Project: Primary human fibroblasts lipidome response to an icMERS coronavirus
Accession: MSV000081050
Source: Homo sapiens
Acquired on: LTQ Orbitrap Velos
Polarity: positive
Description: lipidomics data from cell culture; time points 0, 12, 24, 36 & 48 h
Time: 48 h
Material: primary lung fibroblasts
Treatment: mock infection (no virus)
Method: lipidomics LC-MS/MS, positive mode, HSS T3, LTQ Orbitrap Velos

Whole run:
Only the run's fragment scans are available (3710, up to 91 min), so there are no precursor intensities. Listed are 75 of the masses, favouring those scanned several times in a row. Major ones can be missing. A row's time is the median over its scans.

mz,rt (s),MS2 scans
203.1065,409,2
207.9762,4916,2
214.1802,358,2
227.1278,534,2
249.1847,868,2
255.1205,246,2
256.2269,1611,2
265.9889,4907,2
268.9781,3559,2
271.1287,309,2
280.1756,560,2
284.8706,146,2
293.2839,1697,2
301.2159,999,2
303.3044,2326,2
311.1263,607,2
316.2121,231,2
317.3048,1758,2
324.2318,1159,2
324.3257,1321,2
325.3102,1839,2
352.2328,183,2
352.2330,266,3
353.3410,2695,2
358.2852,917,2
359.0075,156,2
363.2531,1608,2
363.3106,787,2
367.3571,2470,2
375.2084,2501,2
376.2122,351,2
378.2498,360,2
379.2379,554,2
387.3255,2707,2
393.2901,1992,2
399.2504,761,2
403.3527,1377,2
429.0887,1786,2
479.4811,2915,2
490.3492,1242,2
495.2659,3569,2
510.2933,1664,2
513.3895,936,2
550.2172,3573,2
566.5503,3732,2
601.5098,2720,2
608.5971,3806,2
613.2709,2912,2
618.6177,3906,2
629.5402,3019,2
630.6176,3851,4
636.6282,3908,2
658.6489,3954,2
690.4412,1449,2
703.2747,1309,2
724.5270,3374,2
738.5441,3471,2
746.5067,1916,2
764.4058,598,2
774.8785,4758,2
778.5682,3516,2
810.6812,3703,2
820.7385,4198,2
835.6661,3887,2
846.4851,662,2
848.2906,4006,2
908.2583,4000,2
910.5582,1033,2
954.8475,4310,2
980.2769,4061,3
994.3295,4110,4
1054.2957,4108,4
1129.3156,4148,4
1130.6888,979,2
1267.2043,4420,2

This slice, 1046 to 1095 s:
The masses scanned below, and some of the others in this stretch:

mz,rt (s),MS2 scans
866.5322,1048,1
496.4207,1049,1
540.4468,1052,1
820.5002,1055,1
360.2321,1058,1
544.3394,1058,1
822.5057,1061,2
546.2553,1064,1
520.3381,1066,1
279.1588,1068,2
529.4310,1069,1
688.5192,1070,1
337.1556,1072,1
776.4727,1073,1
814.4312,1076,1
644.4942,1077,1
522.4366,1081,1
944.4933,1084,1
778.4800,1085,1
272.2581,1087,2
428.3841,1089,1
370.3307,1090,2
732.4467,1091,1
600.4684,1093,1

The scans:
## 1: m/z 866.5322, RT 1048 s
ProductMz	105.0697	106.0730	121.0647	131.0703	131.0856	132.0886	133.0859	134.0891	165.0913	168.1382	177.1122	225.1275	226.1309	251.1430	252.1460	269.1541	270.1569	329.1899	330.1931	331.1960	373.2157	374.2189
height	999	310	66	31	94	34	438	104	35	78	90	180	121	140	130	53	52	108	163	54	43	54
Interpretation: By mass alone: 168.1382 C10H18NO+, 133.0859 C6H13O3+, 131.0856 C10H11+, 121.0647 C8H9O+, 105.0697 C8H9+.

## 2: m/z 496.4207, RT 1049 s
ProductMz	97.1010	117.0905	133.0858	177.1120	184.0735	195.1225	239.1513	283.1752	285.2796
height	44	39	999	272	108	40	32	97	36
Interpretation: [M+NH4]+ of C26H54O7; a weak lead is 3,6,9,12,15,18-Hexaoxadotriacontan-1-ol, CCCCCCCCCCCCCCOCCOCCOCCOCCOCCOCCO or something close to it. Estimated probability 0.50.
Annotated peaks: 283.1752 C12H27O7+; 195.1225 C8H19O5+; 97.1010 C7H13+
Possible structures for C26H54O7 [M+NH4]+ (probability): 3,6,9,12,15,18-Hexaoxadotriacontan-1-ol, CCCCCCCCCCCCCCOCCOCCOCCOCCOCCOCCO, p=43%; CCCCCCCCCCCCC(C)OCCOCCOCCOCCOCCOCCO (in silico), p=7%; none of these, p=50%

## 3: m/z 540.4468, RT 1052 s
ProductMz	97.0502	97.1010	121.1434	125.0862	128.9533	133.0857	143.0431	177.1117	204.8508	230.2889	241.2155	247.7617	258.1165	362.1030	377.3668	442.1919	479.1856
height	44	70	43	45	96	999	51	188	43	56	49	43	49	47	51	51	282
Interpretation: Likely formula C28H58O8 ([M+NH4]+, ion C28H62NO8+). Estimated probability 0.75. Likely class: Organooxygen compounds.
Annotated peaks: 241.2155 C15H29O2+; 97.1010 C7H13+
Possible structures for C28H58O8 [M+NH4]+ (probability): CCCCCCCCCCCCCCOCCOCCOCCOCCOCCOCCOCCO, p=46%; CCCCCCCCCCOCCOCCOCCOCCOCCOCCOCCOCCCC, p=4%; none of these, p=50%

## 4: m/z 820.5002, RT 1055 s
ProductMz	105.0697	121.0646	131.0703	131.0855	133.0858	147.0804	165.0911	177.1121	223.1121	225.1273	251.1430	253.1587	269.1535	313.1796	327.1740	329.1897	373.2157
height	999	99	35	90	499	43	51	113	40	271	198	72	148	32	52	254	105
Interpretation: By mass alone: 133.0858 C6H13O3+, 131.0855 C10H11+, 121.0646 C8H9O+, 105.0697 C8H9+.

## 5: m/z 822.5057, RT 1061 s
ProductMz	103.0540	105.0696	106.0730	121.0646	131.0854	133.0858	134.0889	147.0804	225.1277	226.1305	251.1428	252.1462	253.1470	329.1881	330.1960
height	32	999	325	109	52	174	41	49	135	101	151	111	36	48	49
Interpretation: By mass alone: 133.0858 C6H13O3+, 131.0854 C10H11+, 121.0646 C8H9O+, 105.0696 C8H9+.

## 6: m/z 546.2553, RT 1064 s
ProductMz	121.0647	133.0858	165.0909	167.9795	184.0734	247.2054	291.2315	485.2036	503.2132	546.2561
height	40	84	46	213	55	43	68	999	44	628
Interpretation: By mass alone: 133.0858 C6H13O3+.

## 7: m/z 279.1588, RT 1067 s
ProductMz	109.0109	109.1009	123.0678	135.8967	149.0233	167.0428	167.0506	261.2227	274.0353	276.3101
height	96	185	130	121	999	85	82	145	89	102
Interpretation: Likely formula C16H22O4 ([M+H]+, ion C16H23O4+). A better scan would help confirm this. Estimated probability 0.82.
Annotated peaks: 149.0233 C8H5O3+; 109.1009 C8H13+
Possible structures for C16H22O4 [M+H]+ (probability): Dibutyl phthalate, CCCCOC(=O)c1ccccc1C(=O)OCCCC, p=12%; Octyl hydrogen phthalate, CCCCCCCCOC(=O)c1ccccc1C(=O)O, p=3%; none of these, p=85%

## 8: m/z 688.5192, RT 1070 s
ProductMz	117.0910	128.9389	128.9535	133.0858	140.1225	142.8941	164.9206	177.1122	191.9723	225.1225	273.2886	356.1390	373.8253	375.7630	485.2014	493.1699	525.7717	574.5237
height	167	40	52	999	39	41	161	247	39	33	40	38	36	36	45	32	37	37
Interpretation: By mass alone: 133.0858 C6H13O3+, 117.0910 C6H13O2+.

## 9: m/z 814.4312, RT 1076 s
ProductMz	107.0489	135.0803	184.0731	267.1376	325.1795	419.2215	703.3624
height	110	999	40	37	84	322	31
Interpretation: [M+NH4]+ of C51H56O8; a weak lead is CC(C)(c1ccc(O)cc1)c1ccc(OCC(O)COc2ccc(C(C)(C)c3ccc(OCC(O)COc4ccc(C(C)(C)c5ccc(O)cc5)cc4)cc3)cc2)cc1 or something close to it. Estimated probability 0.53. Likely class: Benzene and substituted derivatives.
Annotated peaks: 419.2215 C27H31O4+; 325.1795 C21H25O3+; 135.0803 C9H11O+; 107.0489 C7H7O+
Possible structures for C51H56O8 [M+NH4]+ (probability): CC(C)(c1ccc(O)cc1)c1ccc(OCC(O)COc2ccc(C(C)(C)c3ccc(OCC(O)COc4ccc(C(C)(C)c5ccc(O)cc5)cc4)cc3)cc2)cc1, p=42%; none of these, p=58%

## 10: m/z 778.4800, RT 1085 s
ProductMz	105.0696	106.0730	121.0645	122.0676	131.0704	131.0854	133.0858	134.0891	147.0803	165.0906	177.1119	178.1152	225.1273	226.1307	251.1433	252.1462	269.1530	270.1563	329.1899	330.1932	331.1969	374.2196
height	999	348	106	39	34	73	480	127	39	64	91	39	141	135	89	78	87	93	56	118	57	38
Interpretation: By mass alone: 133.0858 C6H13O3+, 131.0854 C10H11+, 121.0645 C8H9O+, 105.0696 C8H9+.

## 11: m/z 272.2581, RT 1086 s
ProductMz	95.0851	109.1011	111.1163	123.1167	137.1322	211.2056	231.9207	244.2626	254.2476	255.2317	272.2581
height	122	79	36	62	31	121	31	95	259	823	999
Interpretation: Likely formula C16H33NO2 ([M+H]+, ion C16H34NO2+). Estimated probability 0.99.
Annotated peaks: 272.2581 precursor; 255.2317 C16H31O2+ (NH3 lost); 254.2476 C16H32NO+ (H2O lost); 244.2626 C15H34NO+ (CO lost); 211.2056 C14H27O+ (C2H7NO lost); 123.1167 C9H15+; 111.1163 C8H15+; 109.1011 C8H13+; 95.0851 C7H11+
Possible structures for C16H33NO2 [M+H]+ (probability): Myristoyl Ethanolamide, CCCCCCCCCCCCCC(=O)NCCO, p=17%; none of these, p=83%

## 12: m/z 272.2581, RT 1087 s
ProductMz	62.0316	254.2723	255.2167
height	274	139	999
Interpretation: Ion formula probably C16H34NO2+.

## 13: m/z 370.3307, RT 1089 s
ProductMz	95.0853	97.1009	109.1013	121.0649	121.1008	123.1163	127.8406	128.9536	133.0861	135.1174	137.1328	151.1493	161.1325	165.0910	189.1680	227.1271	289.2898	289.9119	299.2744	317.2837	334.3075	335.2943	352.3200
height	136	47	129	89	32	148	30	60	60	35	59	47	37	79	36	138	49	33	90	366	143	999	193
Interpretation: Likely formula C22H40O3 ([M+NH4]+, ion C22H44NO3+). Estimated probability 0.82.
Annotated peaks: 352.3200 C22H42NO2+ (H2O lost); 335.2943 C22H39O2+ (H2O + NH3 lost); 317.2837 C22H37O+ (2 H2O + NH3 lost); 299.2744 C22H35+; 289.2898 C21H37+; 165.0910 C10H13O2+; 137.1328 C10H17+; 123.1163 C9H15+; 121.0649 C8H9O+; 109.1013 C8H13+; 97.1009 C7H13+; 95.0853 C7H11+

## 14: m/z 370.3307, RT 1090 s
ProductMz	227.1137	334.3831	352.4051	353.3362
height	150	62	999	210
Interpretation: Ion formula C22H44NO3+; adduct and structure open. A better scan would help confirm this. Much of the strong signal is not assigned to this ion.

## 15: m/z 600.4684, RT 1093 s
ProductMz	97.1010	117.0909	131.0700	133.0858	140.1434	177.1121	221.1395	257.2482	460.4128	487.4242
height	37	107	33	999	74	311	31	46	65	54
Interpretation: [M+NH4]+ of C30H62O10; probably Polidocanol, CCCCCCCCCCCCOCCOCCOCCOCCOCCOCCOCCOCCOCCO or a near isomer. Estimated probability 0.89. Likely class: Organooxygen compounds.
Annotated peaks: 257.2482 C16H33O2+; 177.1121 C8H17O4+; 133.0858 C6H13O3+; 117.0909 C6H13O2+

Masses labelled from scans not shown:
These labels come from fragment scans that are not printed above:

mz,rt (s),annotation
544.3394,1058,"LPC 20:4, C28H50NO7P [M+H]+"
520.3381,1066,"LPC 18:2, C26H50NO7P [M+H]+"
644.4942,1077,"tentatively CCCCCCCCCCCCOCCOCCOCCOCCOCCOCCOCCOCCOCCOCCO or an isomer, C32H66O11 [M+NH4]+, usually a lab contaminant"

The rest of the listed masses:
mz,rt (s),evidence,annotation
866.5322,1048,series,"probably a PEG-type polymer or detergent, one of a series with steps of C2H4O"
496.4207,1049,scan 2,"tentatively 3,6,9,12,15,18-Hexaoxadotriacontan-1-ol or an isomer, C26H54O7 [M+NH4]+, usually a lab contaminant"
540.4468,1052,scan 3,probably C28H58O8 [M+NH4]+
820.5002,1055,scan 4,unassigned
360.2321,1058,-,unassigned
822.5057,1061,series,"probably a PEG-type polymer or detergent, one of a series with steps of C2H4O"
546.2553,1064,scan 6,unassigned
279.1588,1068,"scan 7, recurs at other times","probably C16H22O4 [M+H]+ (perhaps background, or a peak's tail)"
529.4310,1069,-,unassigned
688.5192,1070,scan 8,unassigned
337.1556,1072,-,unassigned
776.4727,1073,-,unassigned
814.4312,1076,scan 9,"tentatively CC(C)(c1ccc(O)cc1)c1ccc(OCC(O)COc2ccc(C(C)(C)c3ccc(OCC(O)COc4ccc(C(C)(C)c5ccc(O)cc5)cc4)cc3)cc2)cc1 or an isomer, C51H56O8 [M+NH4]+, usually a lab contaminant"
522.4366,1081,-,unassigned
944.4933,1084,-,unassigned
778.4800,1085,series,"probably a PEG-type polymer or detergent, one of a series with steps of C2H4O"
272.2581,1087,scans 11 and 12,probably C16H33NO2 [M+H]+
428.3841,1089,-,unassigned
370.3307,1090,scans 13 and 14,probably C22H40O3 [M+NH4]+
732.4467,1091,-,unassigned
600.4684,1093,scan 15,"likely Polidocanol or an isomer, C30H62O10 [M+NH4]+, usually a lab contaminant"